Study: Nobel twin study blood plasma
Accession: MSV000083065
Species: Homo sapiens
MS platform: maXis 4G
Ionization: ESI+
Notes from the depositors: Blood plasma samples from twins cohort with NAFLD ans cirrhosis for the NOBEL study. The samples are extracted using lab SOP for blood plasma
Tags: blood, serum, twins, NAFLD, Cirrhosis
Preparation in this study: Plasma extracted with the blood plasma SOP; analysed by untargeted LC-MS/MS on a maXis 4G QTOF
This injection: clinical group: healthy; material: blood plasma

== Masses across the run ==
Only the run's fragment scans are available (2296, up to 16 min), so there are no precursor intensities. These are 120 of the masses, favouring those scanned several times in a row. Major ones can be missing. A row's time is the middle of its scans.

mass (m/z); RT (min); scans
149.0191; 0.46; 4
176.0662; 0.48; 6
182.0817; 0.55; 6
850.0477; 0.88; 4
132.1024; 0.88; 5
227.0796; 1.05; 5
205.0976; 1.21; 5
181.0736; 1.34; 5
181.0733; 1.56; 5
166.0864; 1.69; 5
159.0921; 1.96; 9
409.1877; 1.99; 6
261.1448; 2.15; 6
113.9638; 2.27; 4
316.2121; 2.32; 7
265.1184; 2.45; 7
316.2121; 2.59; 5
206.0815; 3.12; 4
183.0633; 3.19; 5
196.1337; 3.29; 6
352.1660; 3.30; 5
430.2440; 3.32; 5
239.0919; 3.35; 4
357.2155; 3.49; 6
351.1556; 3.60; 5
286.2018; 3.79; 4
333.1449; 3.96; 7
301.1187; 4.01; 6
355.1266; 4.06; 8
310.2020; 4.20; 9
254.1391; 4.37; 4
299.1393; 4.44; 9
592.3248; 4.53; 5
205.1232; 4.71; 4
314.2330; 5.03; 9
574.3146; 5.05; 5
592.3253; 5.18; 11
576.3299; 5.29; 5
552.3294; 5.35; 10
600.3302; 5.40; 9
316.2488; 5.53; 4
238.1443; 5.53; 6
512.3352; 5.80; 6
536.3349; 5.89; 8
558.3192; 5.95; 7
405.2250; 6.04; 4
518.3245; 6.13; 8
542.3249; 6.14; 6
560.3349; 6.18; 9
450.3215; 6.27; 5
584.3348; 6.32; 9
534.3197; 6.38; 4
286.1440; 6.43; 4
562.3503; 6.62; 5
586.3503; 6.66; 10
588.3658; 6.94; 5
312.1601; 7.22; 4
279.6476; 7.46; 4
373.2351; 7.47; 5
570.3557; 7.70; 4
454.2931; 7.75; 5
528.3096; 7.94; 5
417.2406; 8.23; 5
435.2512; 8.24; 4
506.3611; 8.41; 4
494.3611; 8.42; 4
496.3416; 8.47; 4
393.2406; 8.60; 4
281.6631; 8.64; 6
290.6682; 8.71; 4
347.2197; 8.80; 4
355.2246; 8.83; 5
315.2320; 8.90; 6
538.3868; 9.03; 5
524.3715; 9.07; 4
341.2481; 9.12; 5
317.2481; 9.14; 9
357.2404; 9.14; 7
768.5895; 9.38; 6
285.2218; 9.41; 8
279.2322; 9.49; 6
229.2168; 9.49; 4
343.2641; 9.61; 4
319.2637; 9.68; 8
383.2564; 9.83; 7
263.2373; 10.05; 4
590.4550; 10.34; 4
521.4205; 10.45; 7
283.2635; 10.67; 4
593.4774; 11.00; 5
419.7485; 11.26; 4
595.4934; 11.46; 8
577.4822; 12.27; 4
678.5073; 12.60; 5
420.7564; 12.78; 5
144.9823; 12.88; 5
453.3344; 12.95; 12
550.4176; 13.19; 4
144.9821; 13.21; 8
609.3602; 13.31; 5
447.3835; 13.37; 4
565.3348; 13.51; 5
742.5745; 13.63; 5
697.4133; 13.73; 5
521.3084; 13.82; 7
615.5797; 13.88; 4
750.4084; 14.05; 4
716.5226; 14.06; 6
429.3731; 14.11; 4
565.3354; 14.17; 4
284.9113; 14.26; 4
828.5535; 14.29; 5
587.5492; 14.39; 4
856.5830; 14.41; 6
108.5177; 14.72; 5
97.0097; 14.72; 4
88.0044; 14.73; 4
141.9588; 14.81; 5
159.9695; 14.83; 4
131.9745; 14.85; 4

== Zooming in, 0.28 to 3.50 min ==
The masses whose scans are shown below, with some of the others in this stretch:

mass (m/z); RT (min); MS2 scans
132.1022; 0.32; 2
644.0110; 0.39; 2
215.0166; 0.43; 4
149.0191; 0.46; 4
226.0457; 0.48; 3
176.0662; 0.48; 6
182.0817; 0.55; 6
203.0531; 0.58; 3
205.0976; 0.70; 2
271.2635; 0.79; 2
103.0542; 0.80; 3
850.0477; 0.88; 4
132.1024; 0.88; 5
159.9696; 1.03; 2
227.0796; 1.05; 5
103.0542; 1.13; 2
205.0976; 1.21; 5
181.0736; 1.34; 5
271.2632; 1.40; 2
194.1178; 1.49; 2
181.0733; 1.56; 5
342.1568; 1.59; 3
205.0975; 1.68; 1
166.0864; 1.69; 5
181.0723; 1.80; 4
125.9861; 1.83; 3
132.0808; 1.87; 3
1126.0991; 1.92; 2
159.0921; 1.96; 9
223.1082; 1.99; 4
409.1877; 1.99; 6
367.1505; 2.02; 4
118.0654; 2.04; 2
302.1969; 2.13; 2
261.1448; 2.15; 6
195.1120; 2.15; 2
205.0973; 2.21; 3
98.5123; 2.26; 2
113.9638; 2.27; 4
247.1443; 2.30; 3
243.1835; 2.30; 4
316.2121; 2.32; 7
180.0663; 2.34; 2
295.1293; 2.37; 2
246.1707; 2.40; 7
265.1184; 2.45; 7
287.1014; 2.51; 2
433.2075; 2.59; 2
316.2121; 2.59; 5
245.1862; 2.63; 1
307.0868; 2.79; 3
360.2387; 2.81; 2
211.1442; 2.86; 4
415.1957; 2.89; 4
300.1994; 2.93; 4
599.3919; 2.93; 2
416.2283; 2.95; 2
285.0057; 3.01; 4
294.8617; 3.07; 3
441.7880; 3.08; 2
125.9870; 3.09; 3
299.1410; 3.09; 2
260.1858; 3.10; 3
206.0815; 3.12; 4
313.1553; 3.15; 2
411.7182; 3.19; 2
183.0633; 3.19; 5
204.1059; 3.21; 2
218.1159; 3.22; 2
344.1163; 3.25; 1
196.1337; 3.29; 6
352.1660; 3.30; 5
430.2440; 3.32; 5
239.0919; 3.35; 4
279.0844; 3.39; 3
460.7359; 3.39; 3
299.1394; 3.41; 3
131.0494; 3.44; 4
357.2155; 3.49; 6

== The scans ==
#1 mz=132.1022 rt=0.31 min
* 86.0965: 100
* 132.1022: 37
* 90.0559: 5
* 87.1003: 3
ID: Ion C6H14NO2+, likely [M+H]+ of C6H13NO2; structure open. (p = 0.99). Likely class: Carboxylic acids and derivatives.
Peaks: 86.0965 C5H12N+; 90.0559 C3H8NO2+; 132.1022 C6H14NO2+ precursor
Chance of each structure for C6H13NO2 [M+H]+: 2-(propylamino)propanoic acid, CCCNC(C)C(=O)O: 10%; Leucine, CC(C)CC(N)C(=O)O: 9%; none of these: 81%

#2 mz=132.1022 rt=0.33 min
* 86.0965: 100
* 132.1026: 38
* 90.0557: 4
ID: Ion C6H14NO2+, likely [M+H]+ of C6H13NO2; structure open. (p = 0.99). Likely class: Carboxylic acids and derivatives.
Peaks: 86.0965 C5H12N+; 132.1026 C6H14NO2+ precursor
Chance of each structure for C6H13NO2 [M+H]+: 2-(propylamino)propanoic acid, CCCNC(C)C(=O)O: 10%; Leucine, CC(C)CC(N)C(=O)O: 9%; none of these: 81%

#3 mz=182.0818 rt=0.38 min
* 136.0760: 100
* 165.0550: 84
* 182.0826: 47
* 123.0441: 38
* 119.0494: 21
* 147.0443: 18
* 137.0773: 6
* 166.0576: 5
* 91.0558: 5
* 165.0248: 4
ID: C9H11NO3, seen as [M+H]+. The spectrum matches Tyrosine, NC(Cc1ccc(O)cc1)C(=O)O (MSI level 2). Compound class: Organic acids and derivatives / Carboxylic acids and derivatives.
Peaks: 119.0494 C8H7O+; 123.0441 C7H7O2+; 136.0760 C8H10NO+; 147.0443 C9H7O2+; 165.0550 C9H9O3+; 182.0826 C9H12NO3+ precursor

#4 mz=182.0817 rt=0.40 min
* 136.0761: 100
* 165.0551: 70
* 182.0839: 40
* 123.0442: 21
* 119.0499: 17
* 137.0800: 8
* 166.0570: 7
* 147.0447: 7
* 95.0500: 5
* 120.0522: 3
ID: [M+H]+, C9H11NO3, NC(Cc1ccc(O)cc1)C(=O)O, Tyrosine [level 2]. Belongs to Carboxylic acids and derivatives.
Peaks: 95.0500 C6H7O+; 119.0499 C8H7O+; 123.0442 C7H7O2+; 136.0761 C8H10NO+; 147.0447 C9H7O2+; 165.0551 C9H9O3+

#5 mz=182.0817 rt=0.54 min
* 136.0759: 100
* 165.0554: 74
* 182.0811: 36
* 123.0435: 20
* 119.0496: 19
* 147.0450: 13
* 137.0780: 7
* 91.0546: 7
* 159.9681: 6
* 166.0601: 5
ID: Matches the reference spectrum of Tyrosine. Formula C9H11NO3, ion [M+H]+, structure NC(Cc1ccc(O)cc1)C(=O)O. (Carboxylic acids and derivatives).
Peaks: 91.0546 C7H7+; 119.0496 C8H7O+; 123.0435 C7H7O2+; 136.0759 C8H10NO+; 147.0450 C9H7O2+; 165.0554 C9H9O3+; 182.0811 C9H12NO3+ precursor

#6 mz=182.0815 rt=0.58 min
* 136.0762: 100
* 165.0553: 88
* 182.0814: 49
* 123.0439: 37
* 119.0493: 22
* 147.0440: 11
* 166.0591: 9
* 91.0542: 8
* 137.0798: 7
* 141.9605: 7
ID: Level 2: Tyrosine | C9H11NO3 | [M+H]+ | NC(Cc1ccc(O)cc1)C(=O)O. (Organic acids and derivatives > Carboxylic acids and derivatives).
Peaks: 91.0542 C7H7+; 119.0493 C8H7O+; 123.0439 C7H7O2+; 136.0762 C8H10NO+; 147.0440 C9H7O2+; 165.0553 C9H9O3+; 182.0814 C9H12NO3+ precursor

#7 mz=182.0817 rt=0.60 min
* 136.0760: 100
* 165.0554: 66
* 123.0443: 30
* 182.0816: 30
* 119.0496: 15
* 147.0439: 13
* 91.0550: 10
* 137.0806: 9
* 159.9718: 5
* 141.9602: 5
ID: Putatively Tyrosine (C9H11NO3, [M+H]+): O=C(O)C(N)Cc1ccc(O)cc1. (Organic acids and derivatives / Carboxylic acids and derivatives).
Peaks: 91.0550 C7H7+; 119.0496 C8H7O+; 123.0443 C7H7O2+; 136.0760 C8H10NO+; 147.0439 C9H7O2+; 165.0554 C9H9O3+; 182.0816 C9H12NO3+ precursor

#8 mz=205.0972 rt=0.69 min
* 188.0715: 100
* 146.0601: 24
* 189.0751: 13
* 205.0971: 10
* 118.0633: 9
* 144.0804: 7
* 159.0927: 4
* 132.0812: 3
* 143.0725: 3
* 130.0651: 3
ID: [M+H]+ of Tryptophan (C11H12N2O2); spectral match. NC(Cc1c[nH]c2ccccc12)C(=O)O Ambiguous: O=C(O)CNCc1c[nH]c2ccccc12 fits too. (Organoheterocyclic compounds / Indoles and derivatives).
Peaks: 132.0812 C9H10N+; 144.0804 C10H10N+; 146.0601 C9H8NO+; 159.0927 C10H11N2+; 188.0715 C11H10NO2+; 205.0971 C11H13N2O2+ precursor

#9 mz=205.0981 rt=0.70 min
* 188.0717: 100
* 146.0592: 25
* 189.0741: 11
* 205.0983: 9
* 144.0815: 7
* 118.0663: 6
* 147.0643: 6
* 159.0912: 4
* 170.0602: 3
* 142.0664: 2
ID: Putatively Tryptophan (C11H12N2O2, [M+H]+): NC(Cc1c[nH]c2ccccc12)C(=O)O Ambiguous: O=C(O)CNCc1c[nH]c2ccccc12 fits too. (Organoheterocyclic compounds > Indoles and derivatives).
Peaks: 118.0663 C8H8N+; 144.0815 C10H10N+; 159.0912 C10H11N2+; 170.0602 C11H8NO+; 188.0717 C11H10NO2+; 205.0983 C11H13N2O2+ precursor

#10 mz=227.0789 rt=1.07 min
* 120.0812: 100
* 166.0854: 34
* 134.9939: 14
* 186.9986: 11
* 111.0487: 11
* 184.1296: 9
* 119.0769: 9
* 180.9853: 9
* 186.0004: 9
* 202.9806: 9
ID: Ion C11H12N2NaO2+, likely [M+Na]+ of C11H12N2O2; structure open. Another ion of the same compound would help confirm this. (p = 0.91).
Peaks: 120.0812 C8H10N+

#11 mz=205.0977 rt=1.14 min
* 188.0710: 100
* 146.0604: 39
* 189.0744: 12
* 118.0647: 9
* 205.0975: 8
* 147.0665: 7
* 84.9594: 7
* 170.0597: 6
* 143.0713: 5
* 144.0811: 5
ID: Putatively Tryptophan (C11H12N2O2, [M+H]+): NC(Cc1c[nH]c2ccccc12)C(=O)O The spectrum does not separate it from O=C(O)CNCc1c[nH]c2ccccc12. Class: Organoheterocyclic compounds > Indoles and derivatives.
Peaks: 118.0647 C8H8N+; 144.0811 C10H10N+; 146.0604 C9H8NO+; 170.0597 C11H8NO+; 188.0710 C11H10NO2+; 205.0975 C11H13N2O2+ precursor

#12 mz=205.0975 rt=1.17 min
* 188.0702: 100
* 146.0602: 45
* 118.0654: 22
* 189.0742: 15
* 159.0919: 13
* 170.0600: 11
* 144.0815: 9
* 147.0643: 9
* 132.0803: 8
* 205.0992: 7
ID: [M+H]+ of Tryptophan (C11H12N2O2); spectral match. NC(Cc1c[nH]c2ccccc12)C(=O)O The isomer O=C(O)CNCc1c[nH]c2ccccc12 fits about as well. Compound class: Organoheterocyclic compounds > Indoles and derivatives.
Peaks: 118.0654 C8H8N+; 132.0803 C9H10N+; 144.0815 C10H10N+; 146.0602 C9H8NO+; 159.0919 C10H11N2+; 170.0600 C11H8NO+; 188.0702 C11H10NO2+; 205.0992 C11H13N2O2+ precursor

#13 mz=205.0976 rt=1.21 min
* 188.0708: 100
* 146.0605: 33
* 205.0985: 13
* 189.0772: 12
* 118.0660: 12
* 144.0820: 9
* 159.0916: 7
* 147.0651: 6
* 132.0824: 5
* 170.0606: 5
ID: [M+H]+, C11H12N2O2, NC(Cc1c[nH]c2ccccc12)C(=O)O, Tryptophan [level 2] Ambiguous: O=C(O)CNCc1c[nH]c2ccccc12 fits too. Compound class: Organoheterocyclic compounds / Indoles and derivatives.
Peaks: 118.0660 C8H8N+; 146.0605 C9H8NO+; 159.0916 C10H11N2+; 170.0606 C11H8NO+; 188.0708 C11H10NO2+; 205.0985 C11H13N2O2+ precursor

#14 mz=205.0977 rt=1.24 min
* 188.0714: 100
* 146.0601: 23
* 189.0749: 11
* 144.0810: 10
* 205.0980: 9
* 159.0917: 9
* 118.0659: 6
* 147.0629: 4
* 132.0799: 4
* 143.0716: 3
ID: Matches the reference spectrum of Tryptophan. Formula C11H12N2O2, ion [M+H]+, structure c1cccc2c(CC(N)C(=O)O)c[nH]c12. Could also be O=C(O)CNCc1c[nH]c2ccccc12. Class: Organoheterocyclic compounds / Indoles and derivatives.
Peaks: 118.0659 C8H8N+; 144.0810 C10H10N+; 146.0601 C9H8NO+; 159.0917 C10H11N2+; 188.0714 C11H10NO2+; 205.0980 C11H13N2O2+ precursor

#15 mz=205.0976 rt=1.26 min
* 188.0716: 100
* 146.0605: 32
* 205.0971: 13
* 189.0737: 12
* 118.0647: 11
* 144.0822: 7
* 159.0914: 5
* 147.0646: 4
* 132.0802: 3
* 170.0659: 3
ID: Level 2: Tryptophan | C11H12N2O2 | [M+H]+ | NC(Cc1c[nH]c2ccccc12)C(=O)O The isomer O=C(O)CNCc1c[nH]c2ccccc12 fits about as well. Class: Indoles and derivatives.
Peaks: 118.0647 C8H8N+; 132.0802 C9H10N+; 146.0605 C9H8NO+; 159.0914 C10H11N2+; 188.0716 C11H10NO2+; 205.0971 C11H13N2O2+ precursor

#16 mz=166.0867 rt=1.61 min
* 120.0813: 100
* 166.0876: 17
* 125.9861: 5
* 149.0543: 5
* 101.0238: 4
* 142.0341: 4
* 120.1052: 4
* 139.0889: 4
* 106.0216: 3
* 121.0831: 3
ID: Composition C9H12NO2+; not identified further. (p = 1.00).
Peaks: 120.0813 C8H10N+; 166.0876 C9H12NO2+ precursor

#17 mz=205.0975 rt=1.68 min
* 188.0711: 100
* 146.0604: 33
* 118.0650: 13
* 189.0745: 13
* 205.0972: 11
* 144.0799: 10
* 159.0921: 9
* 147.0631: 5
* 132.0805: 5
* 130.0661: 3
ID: Level 2: Tryptophan | C11H12N2O2 | [M+H]+ | NC(Cc1c[nH]c2ccccc12)C(=O)O Could also be O=C(O)CNCc1c[nH]c2ccccc12. (Organoheterocyclic compounds > Indoles and derivatives).
Peaks: 118.0650 C8H8N+; 130.0661 C9H8N+; 132.0805 C9H10N+; 146.0604 C9H8NO+; 159.0921 C10H11N2+; 188.0711 C11H10NO2+; 205.0972 C11H13N2O2+ precursor

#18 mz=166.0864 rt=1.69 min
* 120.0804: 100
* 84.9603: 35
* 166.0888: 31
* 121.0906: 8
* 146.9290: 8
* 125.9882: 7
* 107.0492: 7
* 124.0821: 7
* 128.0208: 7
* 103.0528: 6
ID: Composition C9H12NO2+; not identified further. (p = 1.00).
Peaks: 107.0492 C7H7O+; 120.0804 C8H10N+

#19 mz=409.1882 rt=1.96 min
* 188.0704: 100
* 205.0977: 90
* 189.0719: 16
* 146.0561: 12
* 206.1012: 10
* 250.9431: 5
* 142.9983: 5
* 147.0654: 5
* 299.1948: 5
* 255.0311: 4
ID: Composition C22H25N4O4+; not identified further. (p = 0.99). Likely class: Indoles and derivatives.
Peaks: 146.0561 C4H8N3O3+; 147.0654 C6H11O4+; 188.0704 C11H10NO2+; 205.0977 C11H13N2O2+

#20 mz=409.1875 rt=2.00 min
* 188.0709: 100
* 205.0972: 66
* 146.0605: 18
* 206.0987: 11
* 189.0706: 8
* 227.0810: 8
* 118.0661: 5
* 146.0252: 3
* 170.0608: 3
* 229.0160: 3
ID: Composition C22H25N4O4+; not identified further. (p = 0.99). Likely class: Indoles and derivatives.
Peaks: 118.0661 C8H8N+; 146.0605 C9H8NO+; 188.0709 C11H10NO2+; 189.0706 C15H9+; 205.0972 C11H13N2O2+; 227.0810 C13H11N2O2+

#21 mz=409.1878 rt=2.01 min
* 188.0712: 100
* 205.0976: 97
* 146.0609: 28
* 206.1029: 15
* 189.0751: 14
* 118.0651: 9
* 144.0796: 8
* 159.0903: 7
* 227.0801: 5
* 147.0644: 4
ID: Composition C22H25N4O4+; not identified further. (p = 0.99). Likely class: Indoles and derivatives.
Peaks: 118.0651 C8H8N+; 146.0609 C9H8NO+; 188.0712 C11H10NO2+; 205.0976 C11H13N2O2+

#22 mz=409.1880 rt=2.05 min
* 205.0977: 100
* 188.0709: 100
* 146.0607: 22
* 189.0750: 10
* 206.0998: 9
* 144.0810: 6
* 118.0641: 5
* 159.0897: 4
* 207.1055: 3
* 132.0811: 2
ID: Composition C22H25N4O4+; not identified further. (p = 0.99). Likely class: Indoles and derivatives.
Peaks: 144.0810 C10H10N+; 146.0607 C9H8NO+; 188.0709 C11H10NO2+; 205.0977 C11H13N2O2+

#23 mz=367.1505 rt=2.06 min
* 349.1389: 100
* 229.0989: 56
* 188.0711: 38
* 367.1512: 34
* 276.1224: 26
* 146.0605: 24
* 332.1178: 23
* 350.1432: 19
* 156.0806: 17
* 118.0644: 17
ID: Ion C17H23N2O7+, likely [M+H]+ of C17H22N2O7; structure open. (p = 0.93).
Peaks: 118.0644 C8H8N+; 146.0605 C9H8NO+; 156.0806 C11H10N+; 188.0711 C11H10NO2+; 276.1224 C15H18NO4+; 349.1389 C17H21N2O6+; 367.1512 C17H23N2O7+ precursor

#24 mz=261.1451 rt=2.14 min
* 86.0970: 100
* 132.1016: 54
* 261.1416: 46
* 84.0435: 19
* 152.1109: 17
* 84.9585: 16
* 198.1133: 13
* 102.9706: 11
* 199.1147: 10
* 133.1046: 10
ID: Ion C11H21N2O5+, likely [M+H]+ of C11H20N2O5; structure open. (p = 0.93). Likely class: Carboxylic acids and derivatives.
Peaks: 86.0970 C5H12N+; 132.1016 C6H14NO2+; 198.1133 C10H16NO3+
Chance of each structure for C11H20N2O5 [M+H]+: gamma-Glu-Ile, CCC(C)C(NC(=O)CCC(N)C(=O)O)C(=O)O: 27%; gamma-Glutamylleucine, CC(C)CC(NC(=O)CCC(N)C(=O)O)C(=O)O: 26%; none of these: 47%

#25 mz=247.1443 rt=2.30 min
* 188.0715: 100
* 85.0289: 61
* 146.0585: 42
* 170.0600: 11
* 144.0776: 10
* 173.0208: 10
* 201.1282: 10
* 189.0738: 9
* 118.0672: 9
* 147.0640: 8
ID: Composition C14H19N2O2+; not identified further. (p = 1.00).
Peaks: 85.0289 C4H5O2+; 170.0600 C11H8NO+; 188.0715 C11H10NO2+

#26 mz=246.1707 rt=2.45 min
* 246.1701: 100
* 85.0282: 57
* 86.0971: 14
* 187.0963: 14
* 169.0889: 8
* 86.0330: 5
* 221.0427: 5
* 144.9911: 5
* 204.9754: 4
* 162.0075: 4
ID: Composition C12H24NO4+; not identified further. (p = 0.97).
Peaks: 85.0282 C4H5O2+; 86.0971 C5H12N+; 187.0963 C9H15O4+; 246.1701 C12H24NO4+ precursor

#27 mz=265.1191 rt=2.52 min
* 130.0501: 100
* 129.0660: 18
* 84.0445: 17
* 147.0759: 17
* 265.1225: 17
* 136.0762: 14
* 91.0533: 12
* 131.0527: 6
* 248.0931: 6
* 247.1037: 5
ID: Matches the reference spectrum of Phenylacetylglutamine. Formula C13H16N2O4, ion [M+H]+, structure C(C(=O)NC(CCC(N)=O)C(=O)O)c1ccccc1. Class: Carboxylic acids and derivatives.
Peaks: 84.0445 C4H6NO+; 129.0660 C5H9N2O2+; 130.0501 C5H8NO3+ (piece *C(CCC(N)=O)C(=O)O); 136.0762 C8H10NO+ (piece *NC(=O)Cc1ccccc1); 147.0759 C5H11N2O3+ (piece *NC(CCC(N)=O)C(=O)O); 248.0931 C13H14NO4+

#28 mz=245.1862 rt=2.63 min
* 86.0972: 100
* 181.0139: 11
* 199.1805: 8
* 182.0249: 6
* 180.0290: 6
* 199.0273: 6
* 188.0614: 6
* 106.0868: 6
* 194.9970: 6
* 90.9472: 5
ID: Ion C12H25N2O3+, likely [M+H]+ of C12H24N2O3; structure open. (p = 0.92). Likely class: Carboxylic acids and derivatives.
Peaks: 86.0972 C5H12N+; 106.0868 C4H12NO2+; 199.1805 C11H23N2O+
Chance of each structure for C12H24N2O3 [M+H]+: Leucylleucine, CC(C)CC(N)C(=O)NC(CC(C)C)C(=O)O: 10%; H-Leu-Ile-OH, CCC(C)C(NC(=O)C(N)CC(C)C)C(=O)O: 8%; H-Ile-Leu-OH, CCC(C)C(N)C(=O)NC(CC(C)C)C(=O)O: 3%; none of these: 79%

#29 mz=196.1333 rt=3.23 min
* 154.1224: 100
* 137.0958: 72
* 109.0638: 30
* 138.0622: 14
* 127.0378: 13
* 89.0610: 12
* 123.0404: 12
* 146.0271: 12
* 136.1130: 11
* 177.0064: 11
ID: Composition C11H18NO2+; not identified further. (p = 0.98).
Peaks: 136.1130 C9H14N+; 137.0958 C9H13O+; 154.1224 C9H16NO+

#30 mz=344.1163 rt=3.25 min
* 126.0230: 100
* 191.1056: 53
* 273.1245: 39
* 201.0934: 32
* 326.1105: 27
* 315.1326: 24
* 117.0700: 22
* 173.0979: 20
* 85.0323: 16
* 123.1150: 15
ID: Tentative composition C15H22NO6S+.

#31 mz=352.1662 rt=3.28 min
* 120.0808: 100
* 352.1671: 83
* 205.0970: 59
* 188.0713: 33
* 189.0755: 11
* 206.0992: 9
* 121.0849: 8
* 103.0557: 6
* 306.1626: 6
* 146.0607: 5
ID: Level 3: C20H21N3O3 | [M+H]+ | H-phe-trp-oh or isomer | NC(Cc1ccccc1)C(=O)NC(Cc1c[nH]c2ccccc12)C(=O)O. Belongs to Carboxylic acids and derivatives.
Peaks: 120.0808 C8H10N+; 146.0607 C9H8NO+; 188.0713 C11H10NO2+; 205.0970 C11H13N2O2+; 352.1671 C20H22N3O3+ precursor

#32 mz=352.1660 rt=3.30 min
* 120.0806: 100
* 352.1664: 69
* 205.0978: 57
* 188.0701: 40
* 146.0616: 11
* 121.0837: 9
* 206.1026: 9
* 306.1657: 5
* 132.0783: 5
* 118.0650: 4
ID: [M+H]+ of C20H21N3O3. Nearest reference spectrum H-phe-trp-oh, NC(Cc1ccccc1)C(=O)NC(Cc1c[nH]c2ccccc12)C(=O)O; the fit is partial, so an isomer is as likely. (Organic acids and derivatives > Carboxylic acids and derivatives).
Peaks: 120.0806 C8H10N+; 188.0701 C11H10NO2+; 205.0978 C11H13N2O2+; 352.1664 C20H22N3O3+ precursor

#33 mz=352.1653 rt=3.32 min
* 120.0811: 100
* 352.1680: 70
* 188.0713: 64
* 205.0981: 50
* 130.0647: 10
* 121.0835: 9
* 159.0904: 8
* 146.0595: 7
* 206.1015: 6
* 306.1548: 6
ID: Tentative: H-phe-trp-oh (C20H21N3O3, [M+H]+), NC(Cc1ccccc1)C(=O)NC(Cc1c[nH]c2ccccc12)C(=O)O, or a close isomer. Belongs to Carboxylic acids and derivatives.
Peaks: 120.0811 C8H10N+; 130.0647 C9H8N+; 146.0595 C9H8NO+; 188.0713 C11H10NO2+; 205.0981 C11H13N2O2+; 352.1680 C20H22N3O3+ precursor

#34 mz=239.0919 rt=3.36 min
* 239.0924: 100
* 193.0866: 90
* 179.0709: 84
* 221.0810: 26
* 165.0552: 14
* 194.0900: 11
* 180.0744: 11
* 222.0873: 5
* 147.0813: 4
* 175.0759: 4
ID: Composition C12H15O5+; not identified further. (p = 1.00).
Peaks: 147.0813 C10H11O+; 165.0552 C9H9O3+; 175.0759 C11H11O2+; 179.0709 C10H11O3+; 193.0866 C11H13O3+; 221.0810 C12H13O4+; 239.0924 C12H15O5+ precursor

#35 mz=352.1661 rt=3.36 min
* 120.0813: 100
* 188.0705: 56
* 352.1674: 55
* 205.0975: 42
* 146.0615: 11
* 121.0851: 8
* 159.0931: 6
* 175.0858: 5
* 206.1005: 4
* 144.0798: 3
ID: Level 2: H-phe-trp-oh | C20H21N3O3 | [M+H]+ | NC(Cc1ccccc1)C(=O)NC(Cc1c[nH]c2ccccc12)C(=O)O. Belongs to Organic acids and derivatives > Carboxylic acids and derivatives.
Peaks: 120.0813 C8H10N+ phenylalanine immonium; 188.0705 C11H10NO2+ (piece *C(Cc1c[nH]c2ccccc12)C(=O)O); 205.0975 C11H13N2O2+ (piece *NC(Cc1c[nH]c2ccccc12)C(=O)O); 352.1674 C20H22N3O3+ precursor

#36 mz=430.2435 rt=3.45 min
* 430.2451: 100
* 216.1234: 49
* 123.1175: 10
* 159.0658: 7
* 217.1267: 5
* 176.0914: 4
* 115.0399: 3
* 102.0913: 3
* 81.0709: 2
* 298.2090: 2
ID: Ion C21H36NO8+, likely [M+H]+ of C21H35NO8; structure open. (p = 0.98). Likely class: Carboxylic acids and derivatives.
Peaks: 102.0913 C5H12NO+; 115.0399 C5H7O3+; 123.1175 C9H15+; 159.0658 C7H11O4+; 176.0914 C7H14NO4+; 216.1234 C10H18NO4+; 430.2451 C21H36NO8+ precursor
Chance of each structure for C21H35NO8 [M+H]+: COC(=O)CCC(=O)OCCN1C(C)(C)CC(OC(=O)CCC(=O)OC)CC1(C)C: 54%; none of these: 46%

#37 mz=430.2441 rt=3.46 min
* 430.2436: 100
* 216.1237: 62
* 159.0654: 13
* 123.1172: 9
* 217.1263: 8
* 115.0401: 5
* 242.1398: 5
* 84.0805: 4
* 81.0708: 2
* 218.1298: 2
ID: Ion C21H36NO8+, likely [M+H]+ of C21H35NO8; structure open. (p = 0.97). Likely class: Carboxylic acids and derivatives.
Peaks: 81.0708 C6H9+; 84.0805 C5H10N+; 115.0401 C5H7O3+; 123.1172 C9H15+; 159.0654 C7H11O4+; 216.1237 C10H18NO4+; 242.1398 C12H20NO4+; 430.2436 C21H36NO8+ precursor
Chance of each structure for C21H35NO8 [M+H]+: COC(=O)CCC(=O)OCCN1C(C)(C)CC(OC(=O)CCC(=O)OC)CC1(C)C: 54%; none of these: 46%

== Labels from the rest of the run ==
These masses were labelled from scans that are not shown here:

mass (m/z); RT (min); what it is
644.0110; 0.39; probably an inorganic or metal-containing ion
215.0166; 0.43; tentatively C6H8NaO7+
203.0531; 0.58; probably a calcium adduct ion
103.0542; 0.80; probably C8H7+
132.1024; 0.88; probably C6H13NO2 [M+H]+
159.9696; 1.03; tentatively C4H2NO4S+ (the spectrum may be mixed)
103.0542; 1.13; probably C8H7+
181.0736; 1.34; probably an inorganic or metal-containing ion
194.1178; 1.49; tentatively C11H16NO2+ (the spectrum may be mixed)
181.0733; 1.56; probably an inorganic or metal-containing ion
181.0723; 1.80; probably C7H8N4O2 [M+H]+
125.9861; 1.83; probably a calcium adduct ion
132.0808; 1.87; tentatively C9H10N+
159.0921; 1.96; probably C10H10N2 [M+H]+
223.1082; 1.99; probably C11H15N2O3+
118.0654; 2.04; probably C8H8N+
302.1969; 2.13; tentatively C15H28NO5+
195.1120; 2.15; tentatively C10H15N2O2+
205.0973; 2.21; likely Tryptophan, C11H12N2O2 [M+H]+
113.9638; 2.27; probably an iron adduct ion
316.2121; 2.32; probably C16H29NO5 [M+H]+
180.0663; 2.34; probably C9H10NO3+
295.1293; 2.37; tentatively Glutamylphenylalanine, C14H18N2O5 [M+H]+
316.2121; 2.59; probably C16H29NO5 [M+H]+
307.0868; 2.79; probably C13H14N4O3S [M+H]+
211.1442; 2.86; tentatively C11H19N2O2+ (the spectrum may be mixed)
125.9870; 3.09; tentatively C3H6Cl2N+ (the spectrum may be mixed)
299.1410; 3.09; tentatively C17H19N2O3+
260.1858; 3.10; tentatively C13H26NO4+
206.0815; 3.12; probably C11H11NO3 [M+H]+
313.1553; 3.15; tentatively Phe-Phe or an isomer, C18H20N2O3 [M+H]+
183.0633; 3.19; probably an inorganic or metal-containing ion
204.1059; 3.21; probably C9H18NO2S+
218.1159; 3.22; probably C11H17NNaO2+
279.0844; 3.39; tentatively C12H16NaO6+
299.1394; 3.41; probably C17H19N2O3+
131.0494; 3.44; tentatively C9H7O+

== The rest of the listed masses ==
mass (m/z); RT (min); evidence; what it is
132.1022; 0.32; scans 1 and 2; probably C6H13NO2 [M+H]+
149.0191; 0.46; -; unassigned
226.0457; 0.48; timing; probably [M+2Na-H]+ of the molecule that gives 182.0817 (putatively Tyrosine)
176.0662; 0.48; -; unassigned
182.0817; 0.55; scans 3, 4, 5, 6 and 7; putatively Tyrosine, C9H11NO3 [M+H]+
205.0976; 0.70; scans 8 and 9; putatively Tryptophan or an isomer, C11H12N2O2 [M+H]+
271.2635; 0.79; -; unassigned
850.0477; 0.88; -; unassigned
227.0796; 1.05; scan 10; probably C11H12N2O2 [M+Na]+
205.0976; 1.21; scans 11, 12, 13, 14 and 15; putatively Tryptophan or an isomer, C11H12N2O2 [M+H]+
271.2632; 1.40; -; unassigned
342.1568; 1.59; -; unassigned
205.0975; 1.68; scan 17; putatively Tryptophan or an isomer, C11H12N2O2 [M+H]+
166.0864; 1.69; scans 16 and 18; C9H12NO2+
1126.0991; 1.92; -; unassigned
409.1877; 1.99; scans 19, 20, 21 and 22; C22H25N4O4+
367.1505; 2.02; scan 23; probably C17H22N2O7 [M+H]+
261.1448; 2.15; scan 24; probably C11H20N2O5 [M+H]+
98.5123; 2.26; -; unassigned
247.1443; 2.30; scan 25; C14H19N2O2+
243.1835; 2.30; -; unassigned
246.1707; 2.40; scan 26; C12H24NO4+
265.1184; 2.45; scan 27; putatively Phenylacetylglutamine, C13H16N2O4 [M+H]+
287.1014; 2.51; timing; probably [M+Na]+ of the molecule that gives 265.1184 (putatively Phenylacetylglutamine)
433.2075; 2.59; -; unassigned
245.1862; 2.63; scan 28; probably C12H24N2O3 [M+H]+
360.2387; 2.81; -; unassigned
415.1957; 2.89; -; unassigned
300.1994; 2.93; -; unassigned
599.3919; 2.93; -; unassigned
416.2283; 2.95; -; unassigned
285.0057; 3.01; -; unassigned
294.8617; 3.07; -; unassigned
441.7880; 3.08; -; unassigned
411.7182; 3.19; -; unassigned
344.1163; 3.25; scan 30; tentatively C15H22NO6S+
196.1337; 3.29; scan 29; C11H18NO2+
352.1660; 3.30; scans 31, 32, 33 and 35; putatively H-phe-trp-oh, C20H21N3O3 [M+H]+
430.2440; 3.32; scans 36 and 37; probably C21H35NO8 [M+H]+
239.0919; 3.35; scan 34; C12H15O5+
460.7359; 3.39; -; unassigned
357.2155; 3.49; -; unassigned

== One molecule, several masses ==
- At 0.55 min, 2 masses probably come from one molecule, putatively Tyrosine (C9H11NO3): 182.0817 [M+H]+ and 226.0457 [M+2Na-H]+.
- At 2.45 min, 2 masses probably come from one molecule, putatively Phenylacetylglutamine (C13H16N2O4): 265.1184 [M+H]+ and 287.1014 [M+Na]+.